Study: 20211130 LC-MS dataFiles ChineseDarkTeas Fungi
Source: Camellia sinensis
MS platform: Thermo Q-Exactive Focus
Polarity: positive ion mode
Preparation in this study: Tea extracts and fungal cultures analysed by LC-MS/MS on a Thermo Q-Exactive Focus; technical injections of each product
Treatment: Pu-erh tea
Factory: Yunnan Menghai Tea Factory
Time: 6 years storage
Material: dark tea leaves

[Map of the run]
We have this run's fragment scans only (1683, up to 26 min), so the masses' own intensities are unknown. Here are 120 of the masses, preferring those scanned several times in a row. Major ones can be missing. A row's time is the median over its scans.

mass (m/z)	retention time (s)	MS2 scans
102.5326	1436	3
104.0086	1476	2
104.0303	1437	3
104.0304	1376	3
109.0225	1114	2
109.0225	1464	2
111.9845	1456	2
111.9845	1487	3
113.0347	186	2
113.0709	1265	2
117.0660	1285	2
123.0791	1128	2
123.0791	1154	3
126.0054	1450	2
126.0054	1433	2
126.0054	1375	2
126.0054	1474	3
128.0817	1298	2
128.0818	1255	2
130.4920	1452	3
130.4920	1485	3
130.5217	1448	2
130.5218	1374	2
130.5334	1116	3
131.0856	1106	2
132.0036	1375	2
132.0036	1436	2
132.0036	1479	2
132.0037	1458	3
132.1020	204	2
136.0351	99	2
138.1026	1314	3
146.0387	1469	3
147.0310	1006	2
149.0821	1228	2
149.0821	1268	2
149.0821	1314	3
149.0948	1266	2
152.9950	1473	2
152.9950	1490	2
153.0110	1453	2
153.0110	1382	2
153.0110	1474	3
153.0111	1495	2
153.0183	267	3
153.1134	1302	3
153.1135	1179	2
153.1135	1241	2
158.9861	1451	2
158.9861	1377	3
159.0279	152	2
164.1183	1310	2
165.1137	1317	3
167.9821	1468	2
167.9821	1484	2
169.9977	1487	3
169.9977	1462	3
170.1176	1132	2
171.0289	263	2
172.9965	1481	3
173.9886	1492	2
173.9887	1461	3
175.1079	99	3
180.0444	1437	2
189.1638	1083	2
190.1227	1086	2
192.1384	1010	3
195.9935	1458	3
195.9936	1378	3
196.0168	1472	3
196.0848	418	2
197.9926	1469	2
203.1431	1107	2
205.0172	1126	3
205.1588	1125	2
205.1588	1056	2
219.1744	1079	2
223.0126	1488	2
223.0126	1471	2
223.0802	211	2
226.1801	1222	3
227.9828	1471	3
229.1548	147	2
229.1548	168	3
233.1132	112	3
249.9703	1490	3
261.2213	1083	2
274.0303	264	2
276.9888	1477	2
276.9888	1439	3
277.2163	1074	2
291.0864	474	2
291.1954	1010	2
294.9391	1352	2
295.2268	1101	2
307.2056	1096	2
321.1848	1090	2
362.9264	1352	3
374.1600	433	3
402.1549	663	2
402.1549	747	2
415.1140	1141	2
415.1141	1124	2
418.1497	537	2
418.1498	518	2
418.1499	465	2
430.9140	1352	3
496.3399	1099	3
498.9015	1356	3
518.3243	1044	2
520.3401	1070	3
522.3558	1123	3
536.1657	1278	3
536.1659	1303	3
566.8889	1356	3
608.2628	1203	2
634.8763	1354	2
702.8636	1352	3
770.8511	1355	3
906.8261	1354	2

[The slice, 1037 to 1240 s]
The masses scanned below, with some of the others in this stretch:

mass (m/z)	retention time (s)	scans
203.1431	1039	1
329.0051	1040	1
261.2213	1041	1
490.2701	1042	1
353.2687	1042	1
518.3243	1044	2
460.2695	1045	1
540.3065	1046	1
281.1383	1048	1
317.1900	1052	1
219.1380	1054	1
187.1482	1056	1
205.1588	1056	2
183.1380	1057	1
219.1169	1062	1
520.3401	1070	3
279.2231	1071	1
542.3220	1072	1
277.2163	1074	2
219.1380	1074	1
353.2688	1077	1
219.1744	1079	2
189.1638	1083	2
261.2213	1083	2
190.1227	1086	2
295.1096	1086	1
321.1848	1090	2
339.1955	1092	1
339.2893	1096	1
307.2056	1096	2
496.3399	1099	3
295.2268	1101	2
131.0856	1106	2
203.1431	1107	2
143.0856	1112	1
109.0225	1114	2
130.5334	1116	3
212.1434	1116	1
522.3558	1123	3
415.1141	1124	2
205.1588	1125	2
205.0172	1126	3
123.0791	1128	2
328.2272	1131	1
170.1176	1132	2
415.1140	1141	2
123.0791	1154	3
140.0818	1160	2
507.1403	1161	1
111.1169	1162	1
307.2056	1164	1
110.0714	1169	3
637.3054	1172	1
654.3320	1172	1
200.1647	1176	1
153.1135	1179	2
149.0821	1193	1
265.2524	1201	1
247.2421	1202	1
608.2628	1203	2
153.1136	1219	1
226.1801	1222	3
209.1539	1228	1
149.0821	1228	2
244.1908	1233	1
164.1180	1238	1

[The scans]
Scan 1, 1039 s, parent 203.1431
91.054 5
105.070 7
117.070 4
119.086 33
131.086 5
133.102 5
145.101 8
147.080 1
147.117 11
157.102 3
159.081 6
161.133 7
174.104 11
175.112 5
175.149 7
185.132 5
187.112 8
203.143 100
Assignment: Composition C14H19O+; not identified further. Confidence 1.00.
Peak formulas, by exact mass: 203.143 = C14H19O+ (precursor) | 187.112 = C13H15O+ (CH4 lost) | 185.132 = C14H17+ (H2O lost) | 175.149 = C13H19+ (CO lost) | 175.112 = C12H15O+ (C2H4 lost) | 174.104 = C12H14O+• | 161.133 = C12H17+ (C2H2O lost) | 159.081 = C11H11O+ (C3H8 lost) | 157.102 = C12H13+ (C2H6O lost) | 147.117 = C11H15+ (C3H4O lost) | 147.080 = C10H11O+ (C4H8 lost) | 145.101 = C11H13+ (C3H6O lost) | 133.102 = C10H13+ (C4H6O lost) | 131.086 = C10H11+ (C4H8O lost) | 119.086 = C9H11+ (C5H8O lost) | 117.070 = C9H9+ (C5H10O lost) | 105.070 = C8H9+ (C6H10O lost) | 91.054 = C7H7+

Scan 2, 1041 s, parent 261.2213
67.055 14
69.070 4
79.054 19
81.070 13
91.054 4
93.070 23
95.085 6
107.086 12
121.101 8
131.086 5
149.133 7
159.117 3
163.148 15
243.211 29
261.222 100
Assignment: Composition C18H29O+; not identified further. Confidence 1.00.
Peak formulas, by exact mass: 261.222 = C18H29O+ (precursor) | 243.211 = C18H27+ (H2O lost) | 163.148 = C12H19+ (C6H10O lost) | 159.117 = C12H15+ | 149.133 = C11H17+ | 131.086 = C10H11+ | 121.101 = C9H13+ | 107.086 = C8H11+ | 95.085 = C7H11+ | 93.070 = C7H9+ | 91.054 = C7H7+ | 81.070 = C6H9+ | 79.054 = C6H7+ | 69.070 = C5H9+ | 67.055 = C5H7+

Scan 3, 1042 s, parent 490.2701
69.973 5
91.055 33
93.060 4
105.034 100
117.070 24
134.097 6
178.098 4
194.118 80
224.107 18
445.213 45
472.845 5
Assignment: Ion formula probably C29H36N3O4+. Confidence 0.80.
Peak formulas, by exact mass: 445.213 = C27H29N2O4+ (C2H7N lost) | 224.107 = C15H14NO+ | 194.118 = C11H16NO2+ | 178.098 = C9H12N3O+ | 134.097 = C9H12N+ | 117.070 = C9H9+ | 105.034 = C7H5O+ | 91.055 = C7H7+

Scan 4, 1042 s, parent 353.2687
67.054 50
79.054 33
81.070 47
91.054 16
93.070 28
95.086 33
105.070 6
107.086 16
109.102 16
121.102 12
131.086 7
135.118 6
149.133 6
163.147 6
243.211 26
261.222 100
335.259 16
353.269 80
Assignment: Composition C21H37O4+; not identified further. Confidence 1.00.
Peak formulas, by exact mass: 353.269 = C21H37O4+ (precursor) | 335.259 = C21H35O3+ (H2O lost) | 261.222 = C18H29O+ (C3H8O3 lost) | 243.211 = C18H27+ | 163.147 = C12H19+ | 149.133 = C11H17+ | 135.118 = C10H15+ | 131.086 = C10H11+ | 121.102 = C9H13+ | 109.102 = C8H13+ | 107.086 = C8H11+ | 105.070 = C8H9+ | 95.086 = C7H11+ | 93.070 = C7H9+ | 91.054 = C7H7+ | 81.070 = C6H9+ | 79.054 = C6H7+ | 67.054 = C5H7+

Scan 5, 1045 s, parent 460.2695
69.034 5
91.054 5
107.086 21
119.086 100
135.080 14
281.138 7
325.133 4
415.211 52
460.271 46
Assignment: Ion formula probably C26H38NO6+. This scan alone may not settle the call. Confidence 0.73.
Peak formulas, by exact mass: 460.271 = C26H38NO6+ (precursor) | 135.080 = C9H11O+ | 119.086 = C9H11+ | 107.086 = C8H11+ | 91.054 = C7H7+ | 69.034 = C4H5O+

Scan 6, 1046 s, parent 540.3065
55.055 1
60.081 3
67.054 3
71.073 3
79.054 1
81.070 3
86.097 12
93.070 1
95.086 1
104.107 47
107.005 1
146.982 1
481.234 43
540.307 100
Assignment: Ion C26H48NNaO7P+, likely [M+Na]+ of C26H48NO7P; structure open. Confidence 0.97. Likely class: Glycerophospholipids.
Peak formulas, by exact mass: 540.307 = C26H48NNaO7P+ (precursor) | 481.234 = C23H39NaO7P+ (C3H9N lost) | 104.107 = C5H14NO+ | 86.097 = C5H12N+ | 81.070 = C6H9+ | 67.054 = C5H7+ | 60.081 = C3H10N+

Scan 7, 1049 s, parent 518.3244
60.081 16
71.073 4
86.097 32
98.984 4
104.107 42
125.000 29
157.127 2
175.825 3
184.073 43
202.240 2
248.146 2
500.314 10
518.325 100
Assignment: Elutes with scan 6, and together they fit one molecule, C26H48NO7P, as [M+Na]+ there and [M+H]+ here. Lipid: LPC 18:3 (C26H48NO7P, [M+H]+).
Peak formulas, by exact mass: 518.325 = C26H49NO7P+ (precursor) | 500.314 = C26H47NO6P+ (H2O lost) | 184.073 = C5H15NO4P+ | 125.000 = C2H6O4P+ | 104.107 = C5H14NO+ | 98.984 = H4O4P+ | 86.097 = C5H12N+ | 60.081 = C3H10N+

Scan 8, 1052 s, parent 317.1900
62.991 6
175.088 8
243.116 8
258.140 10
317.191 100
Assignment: Composition C23H25O+; not identified further. This scan alone may not settle the call.

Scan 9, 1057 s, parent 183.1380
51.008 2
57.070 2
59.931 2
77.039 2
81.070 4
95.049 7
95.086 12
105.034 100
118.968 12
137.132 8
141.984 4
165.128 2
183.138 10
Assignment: Ion formula probably C11H19O2+. Much of the strong signal is not assigned to this ion.

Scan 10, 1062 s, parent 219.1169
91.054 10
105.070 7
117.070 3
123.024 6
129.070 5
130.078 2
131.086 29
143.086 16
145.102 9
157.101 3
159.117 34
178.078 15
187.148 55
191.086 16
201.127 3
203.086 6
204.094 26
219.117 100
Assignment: Composition C17H15+; not identified further. Confidence 0.91.
Peak formulas, by exact mass: 219.117 = C17H15+ (precursor) | 204.094 = C16H12+• | 203.086 = C16H11+ (CH4 lost) | 191.086 = C15H11+ (C2H4 lost) | 178.078 = C14H10+• | 143.086 = C11H11+ (C6H4 lost) | 131.086 = C10H11+ (C7H4 lost) | 129.070 = C10H9+ (C7H6 lost) | 117.070 = C9H9+ | 105.070 = C8H9+ | 91.054 = C7H7+

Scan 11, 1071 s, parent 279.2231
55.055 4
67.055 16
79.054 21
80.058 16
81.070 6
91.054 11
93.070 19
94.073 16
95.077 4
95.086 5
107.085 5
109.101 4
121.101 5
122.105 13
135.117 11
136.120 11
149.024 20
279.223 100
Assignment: Composition C18H29O2+; not identified further. Confidence 0.90. Likely class: Fatty Acyls. The selected precursor is its M+2 isotope peak.

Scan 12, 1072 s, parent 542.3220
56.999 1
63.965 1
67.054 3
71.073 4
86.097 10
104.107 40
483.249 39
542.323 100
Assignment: Ion C26H50NNaO7P+, likely [M+Na]+ of C26H50NO7P; structure open. Confidence 0.95. Likely class: Glycerophospholipids.
Peak formulas, by exact mass: 542.323 = C26H50NNaO7P+ (precursor) | 483.249 = C23H41NaO7P+ (C3H9N lost) | 104.107 = C5H14NO+ | 86.097 = C5H12N+ | 67.054 = C5H7+

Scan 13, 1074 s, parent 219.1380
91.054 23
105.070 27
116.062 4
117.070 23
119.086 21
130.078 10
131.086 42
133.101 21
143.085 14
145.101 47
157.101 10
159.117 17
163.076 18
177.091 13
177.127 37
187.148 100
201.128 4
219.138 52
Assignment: Composition C14H19O2+; not identified further. Confidence 0.99.
Peak formulas, by exact mass: 219.138 = C14H19O2+ (precursor) | 201.128 = C14H17O+ (H2O lost) | 177.127 = C12H17O+ (C2H2O lost) | 177.091 = C11H13O2+ (C3H6 lost) | 163.076 = C10H11O2+ (C4H8 lost) | 159.117 = C12H15+ (C2H4O2 lost) | 157.101 = C12H13+ (C2H6O2 lost) | 145.101 = C11H13+ (C3H6O2 lost) | 143.085 = C11H11+ (C3H8O2 lost) | 133.101 = C10H13+ (C4H6O2 lost) | 131.086 = C10H11+ (C4H8O2 lost) | 130.078 = C10H10+• | 119.086 = C9H11+ | 117.070 = C9H9+ | 105.070 = C8H9+ | 91.054 = C7H7+

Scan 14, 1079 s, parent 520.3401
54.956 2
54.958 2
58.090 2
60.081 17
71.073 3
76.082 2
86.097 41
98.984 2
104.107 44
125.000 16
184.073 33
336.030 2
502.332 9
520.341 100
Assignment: Comes out with scan 12, and the two masses fit one molecule, C26H50NO7P, as [M+Na]+ there and [M+H]+ here. Fragments are those of a lysophosphatidylcholine. Mass fits LPC 18:2, C26H50NO7P, as [M+H]+.
Peak formulas, by exact mass: 520.341 = C26H51NO7P+ (precursor) | 184.073 = C5H15NO4P+ | 125.000 = C2H6O4P+ | 104.107 = C5H14NO+ | 98.984 = H4O4P+ | 86.097 = C5H12N+ | 60.081 = C3H10N+

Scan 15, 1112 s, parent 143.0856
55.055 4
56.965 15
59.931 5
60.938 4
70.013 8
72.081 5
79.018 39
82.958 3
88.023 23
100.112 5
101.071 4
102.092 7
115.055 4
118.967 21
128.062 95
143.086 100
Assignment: Composition C11H11+; not identified further. This scan alone may not settle the call.

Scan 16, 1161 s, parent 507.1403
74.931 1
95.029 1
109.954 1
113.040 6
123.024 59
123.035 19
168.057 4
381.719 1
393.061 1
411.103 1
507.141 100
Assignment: Ion formula probably C32H21F2O4+. Confidence 0.80. Likely class: Benzene and substituted derivatives.

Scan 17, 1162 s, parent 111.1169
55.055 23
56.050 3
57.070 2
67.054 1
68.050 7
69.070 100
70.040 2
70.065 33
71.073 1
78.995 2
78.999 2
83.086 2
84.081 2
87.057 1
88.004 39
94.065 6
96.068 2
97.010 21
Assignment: Mass differences fit C3H6 to 69.070, C4H8 to 55.055. Fragments with one fitting formula: 69.070 C5H9+, 55.055 C4H7+.

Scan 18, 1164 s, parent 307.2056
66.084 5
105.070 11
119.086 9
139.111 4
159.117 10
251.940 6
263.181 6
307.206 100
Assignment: Ion formula probably C22H27O+. Confidence 0.82.
Peak formulas, by exact mass: 307.206 = C22H27O+ (precursor) | 159.117 = C12H15+ | 139.111 = C9H15O+ | 119.086 = C9H11+ | 105.070 = C8H9+

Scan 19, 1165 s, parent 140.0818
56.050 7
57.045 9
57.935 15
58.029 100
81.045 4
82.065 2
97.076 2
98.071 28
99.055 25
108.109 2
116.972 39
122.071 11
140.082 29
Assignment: Ion C6H10N3O+, likely [M+H]+ of C6H9N3O; structure open. Confidence 0.88.
Peak formulas, by exact mass: 140.082 = C6H10N3O+ (precursor) | 122.071 = C6H8N3+ (H2O lost) | 99.055 = C4H7N2O+ (C2H3N lost) | 98.071 = C4H8N3+ (C2H2O lost) | 58.029 = C2H4NO+ (C4H6N2 lost) | 57.045 = C2H5N2+ (C4H5NO lost) | 56.050 = C3H6N+ (C3H4N2O lost)
Structure candidates for C6H9N3O [M+H]+, most likely first: 0.15 2-methoxy-4,6-dimethyl-1,3,5-triazine, COc1nc(C)nc(C)n1 | 0.85 something else

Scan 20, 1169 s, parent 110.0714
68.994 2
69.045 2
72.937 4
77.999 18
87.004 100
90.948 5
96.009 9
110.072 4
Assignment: Ion formula probably C5H8N3+. This scan alone may not settle the call. Much of the strong signal is not assigned to this ion.

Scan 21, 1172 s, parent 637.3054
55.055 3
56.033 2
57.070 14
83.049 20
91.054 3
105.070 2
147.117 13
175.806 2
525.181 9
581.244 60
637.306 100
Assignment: Ion formula probably C33H51O8P2+. This ion alone may not settle the call. Confidence 0.72.
Peak formulas, by exact mass: 637.306 = C33H51O8P2+ (precursor) | 581.244 = C29H43O8P2+ (C4H8 lost) | 525.181 = C25H35O8P2+ | 147.117 = C11H15+ | 91.054 = C7H7+ | 83.049 = C5H7O+ | 57.070 = C4H9+ | 55.055 = C4H7+

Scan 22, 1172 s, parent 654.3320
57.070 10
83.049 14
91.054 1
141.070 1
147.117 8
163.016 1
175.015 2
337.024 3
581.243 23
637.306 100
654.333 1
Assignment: Tentatively CC(C)(C)c1ccc(OP2(=O)OCC3(CO2)COP(=O)(Oc2ccc(C(C)(C)C)cc2C(C)(C)C)OC3)c(C(C)(C)C)c1 (C33H50O8P2, [M+NH4]+). Confidence 0.60.
Peak formulas, by exact mass: 654.333 = C33H54NO8P2+ (precursor) | 637.306 = C33H51O8P2+ (NH3 lost) | 581.243 = C29H43O8P2+ (C4H11N lost) | 147.117 = C11H15+ | 83.049 = C5H7O+ | 57.070 = C4H9+
Structure candidates for C33H50O8P2 [M+NH4]+, most likely first: 0.60 CC(C)(C)c1ccc(OP2(=O)OCC3(CO2)COP(=O)(Oc2ccc(C(C)(C)C)cc2C(C)(C)C)OC3)c(C(C)(C)C)c1 | 0.40 something else

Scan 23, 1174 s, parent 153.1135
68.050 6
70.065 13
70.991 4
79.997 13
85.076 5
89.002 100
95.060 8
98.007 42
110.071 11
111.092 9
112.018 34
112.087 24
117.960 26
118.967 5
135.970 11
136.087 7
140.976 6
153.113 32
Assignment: Ion formula probably C7H13N4+. Much of the strong signal is not assigned to this ion.

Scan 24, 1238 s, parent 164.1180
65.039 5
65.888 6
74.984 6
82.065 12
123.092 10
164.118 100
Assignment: Composition C9H14N3+; not identified further. This scan alone may not settle the call. Confidence 0.97.
Peak formulas, by exact mass: 164.118 = C9H14N3+ (precursor) | 123.092 = C7H11N2+ (C2H3N lost) | 82.065 = C5H8N+ (C4H6N2 lost) | 65.039 = C5H5+ (C4H9N3 lost)

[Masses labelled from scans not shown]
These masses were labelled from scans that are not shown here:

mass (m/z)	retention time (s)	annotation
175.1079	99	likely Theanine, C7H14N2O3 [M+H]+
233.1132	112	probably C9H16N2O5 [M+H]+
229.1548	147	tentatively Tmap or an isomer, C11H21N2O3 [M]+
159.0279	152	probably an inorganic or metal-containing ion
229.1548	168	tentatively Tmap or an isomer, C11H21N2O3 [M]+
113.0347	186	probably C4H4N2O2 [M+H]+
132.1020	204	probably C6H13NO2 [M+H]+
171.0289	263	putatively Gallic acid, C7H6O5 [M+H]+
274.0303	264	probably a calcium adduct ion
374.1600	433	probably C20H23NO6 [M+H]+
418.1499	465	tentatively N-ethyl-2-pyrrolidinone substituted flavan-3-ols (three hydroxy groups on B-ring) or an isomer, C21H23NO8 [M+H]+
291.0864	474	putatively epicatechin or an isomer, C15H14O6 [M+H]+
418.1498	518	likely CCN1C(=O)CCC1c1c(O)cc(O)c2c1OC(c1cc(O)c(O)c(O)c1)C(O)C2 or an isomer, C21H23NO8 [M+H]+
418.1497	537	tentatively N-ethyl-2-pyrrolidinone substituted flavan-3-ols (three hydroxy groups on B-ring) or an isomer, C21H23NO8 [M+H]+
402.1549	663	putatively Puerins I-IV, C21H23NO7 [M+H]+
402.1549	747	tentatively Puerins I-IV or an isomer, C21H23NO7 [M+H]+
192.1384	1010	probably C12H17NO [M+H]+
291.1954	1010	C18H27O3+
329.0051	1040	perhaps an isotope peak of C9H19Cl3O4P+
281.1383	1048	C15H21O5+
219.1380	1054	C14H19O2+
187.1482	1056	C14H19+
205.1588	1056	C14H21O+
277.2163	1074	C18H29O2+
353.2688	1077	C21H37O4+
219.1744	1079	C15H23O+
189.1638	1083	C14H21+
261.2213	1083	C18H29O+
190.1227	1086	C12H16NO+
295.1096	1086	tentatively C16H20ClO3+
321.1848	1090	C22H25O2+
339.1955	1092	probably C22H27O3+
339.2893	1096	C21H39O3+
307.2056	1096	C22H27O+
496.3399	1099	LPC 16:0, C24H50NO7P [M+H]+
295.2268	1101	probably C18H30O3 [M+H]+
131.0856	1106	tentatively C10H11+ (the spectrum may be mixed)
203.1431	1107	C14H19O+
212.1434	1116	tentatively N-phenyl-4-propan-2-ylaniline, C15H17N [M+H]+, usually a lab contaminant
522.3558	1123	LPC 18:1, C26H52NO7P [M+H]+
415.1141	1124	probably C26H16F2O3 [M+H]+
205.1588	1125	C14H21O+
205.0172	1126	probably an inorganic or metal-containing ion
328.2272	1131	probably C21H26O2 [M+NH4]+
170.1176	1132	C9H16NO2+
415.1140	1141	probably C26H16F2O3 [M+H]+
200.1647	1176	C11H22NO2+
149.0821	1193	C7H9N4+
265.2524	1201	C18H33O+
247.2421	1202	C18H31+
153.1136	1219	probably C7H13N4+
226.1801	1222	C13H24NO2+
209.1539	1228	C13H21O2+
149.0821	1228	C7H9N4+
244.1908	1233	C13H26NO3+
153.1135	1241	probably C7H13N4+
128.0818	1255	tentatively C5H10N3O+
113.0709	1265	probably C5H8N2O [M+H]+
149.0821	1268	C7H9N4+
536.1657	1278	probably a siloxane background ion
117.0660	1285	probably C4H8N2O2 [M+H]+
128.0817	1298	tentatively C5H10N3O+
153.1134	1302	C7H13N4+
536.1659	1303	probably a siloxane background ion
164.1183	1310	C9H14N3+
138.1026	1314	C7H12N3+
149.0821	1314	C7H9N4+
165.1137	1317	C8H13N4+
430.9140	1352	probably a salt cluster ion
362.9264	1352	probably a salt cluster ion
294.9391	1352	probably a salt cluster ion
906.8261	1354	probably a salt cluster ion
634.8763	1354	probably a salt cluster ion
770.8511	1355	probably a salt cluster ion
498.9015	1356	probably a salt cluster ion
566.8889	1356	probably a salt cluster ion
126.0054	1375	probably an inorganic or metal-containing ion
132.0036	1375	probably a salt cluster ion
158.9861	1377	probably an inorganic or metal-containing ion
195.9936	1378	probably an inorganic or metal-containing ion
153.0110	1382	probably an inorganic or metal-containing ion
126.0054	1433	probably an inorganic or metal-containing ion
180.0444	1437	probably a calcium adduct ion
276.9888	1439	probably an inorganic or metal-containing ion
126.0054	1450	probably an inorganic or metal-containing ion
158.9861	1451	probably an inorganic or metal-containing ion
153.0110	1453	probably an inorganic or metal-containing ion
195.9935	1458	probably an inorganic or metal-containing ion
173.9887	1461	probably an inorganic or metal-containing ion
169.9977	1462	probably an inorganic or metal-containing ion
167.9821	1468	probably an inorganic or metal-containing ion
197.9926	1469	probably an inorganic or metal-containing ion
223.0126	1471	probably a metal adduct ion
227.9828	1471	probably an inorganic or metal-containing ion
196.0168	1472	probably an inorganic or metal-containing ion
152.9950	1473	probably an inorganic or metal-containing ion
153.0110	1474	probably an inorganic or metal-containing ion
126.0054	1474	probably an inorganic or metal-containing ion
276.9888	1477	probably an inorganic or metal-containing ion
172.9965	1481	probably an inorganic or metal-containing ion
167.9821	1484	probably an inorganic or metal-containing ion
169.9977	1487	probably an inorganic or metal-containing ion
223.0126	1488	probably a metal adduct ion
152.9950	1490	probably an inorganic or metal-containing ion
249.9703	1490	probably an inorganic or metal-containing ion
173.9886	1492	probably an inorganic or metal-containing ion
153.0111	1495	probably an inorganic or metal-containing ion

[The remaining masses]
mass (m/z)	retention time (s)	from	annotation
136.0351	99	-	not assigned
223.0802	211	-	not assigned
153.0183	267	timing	probably [M+H-H2O]+ of the molecule that gives 171.0289 (putatively Gallic acid)
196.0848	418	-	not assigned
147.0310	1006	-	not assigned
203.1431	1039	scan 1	C14H19O+
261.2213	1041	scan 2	C18H29O+
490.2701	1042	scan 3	tentatively C29H36N3O4+
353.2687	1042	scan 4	C21H37O4+
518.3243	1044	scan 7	LPC 18:3, C26H48NO7P [M+H]+
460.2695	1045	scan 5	tentatively C26H38NO6+
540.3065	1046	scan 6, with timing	probably [M+Na]+ of the molecule that gives 518.3243 (LPC 18:3)
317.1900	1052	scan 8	probably C23H25O+
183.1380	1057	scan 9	tentatively C11H19O2+ (the spectrum may be mixed)
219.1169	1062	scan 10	C17H15+
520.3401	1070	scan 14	LPC 18:2, C26H50NO7P [M+H]+
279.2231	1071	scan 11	perhaps an isotope peak of C18H29O2+
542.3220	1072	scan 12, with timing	probably [M+Na]+ of the molecule that gives 520.3401 (LPC 18:2)
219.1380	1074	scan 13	C14H19O2+
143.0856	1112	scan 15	probably C11H11+
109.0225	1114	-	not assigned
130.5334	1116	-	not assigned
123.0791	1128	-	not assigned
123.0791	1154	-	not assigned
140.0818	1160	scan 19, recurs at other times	probably C6H9N3O [M+H]+ (perhaps background, or a peak's tail)
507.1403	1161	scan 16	tentatively C32H21F2O4+
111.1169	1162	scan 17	not assigned
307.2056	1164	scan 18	tentatively C22H27O+
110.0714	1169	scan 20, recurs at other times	tentatively C5H8N3+ (the spectrum may be mixed) (perhaps background, or a peak's tail)
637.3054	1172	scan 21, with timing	probably [M+H]+ of the molecule that gives 654.3320 (C33H50O8P2), usually a lab contaminant
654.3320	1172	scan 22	tentatively CC(C)(C)c1ccc(OP2(=O)OCC3(CO2)COP(=O)(Oc2ccc(C(C)(C)C)cc2C(C)(C)C)OC3)c(C(C)(C)C)c1, C33H50O8P2 [M+NH4]+, usually a lab contaminant
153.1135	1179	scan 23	tentatively C7H13N4+ (the spectrum may be mixed)
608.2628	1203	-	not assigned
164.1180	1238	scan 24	probably C9H14N3+
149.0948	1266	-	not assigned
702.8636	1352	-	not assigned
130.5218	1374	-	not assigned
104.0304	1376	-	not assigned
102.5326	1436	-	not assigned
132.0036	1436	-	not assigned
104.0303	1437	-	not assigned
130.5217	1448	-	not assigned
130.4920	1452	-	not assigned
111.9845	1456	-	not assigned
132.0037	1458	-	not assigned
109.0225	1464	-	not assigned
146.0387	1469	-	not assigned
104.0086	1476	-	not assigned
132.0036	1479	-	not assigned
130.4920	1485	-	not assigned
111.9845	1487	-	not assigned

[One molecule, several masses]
- At 263 s, 2 masses probably come from one molecule, putatively Gallic acid (C7H6O5): 171.0289 [M+H]+ and 153.0183 [M+H-H2O]+.
- At 1044 s, 2 masses probably come from one molecule, LPC 18:3 (C26H48NO7P): 518.3243 [M+H]+ and 540.3065 [M+Na]+.
- At 1070 s, 2 masses probably come from one molecule, LPC 18:2 (C26H50NO7P): 520.3401 [M+H]+ and 542.3220 [M+Na]+.
- At 1172 s, 2 masses probably come from one molecule, tentatively CC(C)(C)c1ccc(OP2(=O)OCC3(CO2)COP(=O)(Oc2ccc(C(C)(C)C)cc2C(C)(C)C)OC3)c(C(C)(C)C)c1 (C33H50O8P2), usually a lab contaminant: 654.3320 [M+NH4]+ and 637.3054 [M+H]+.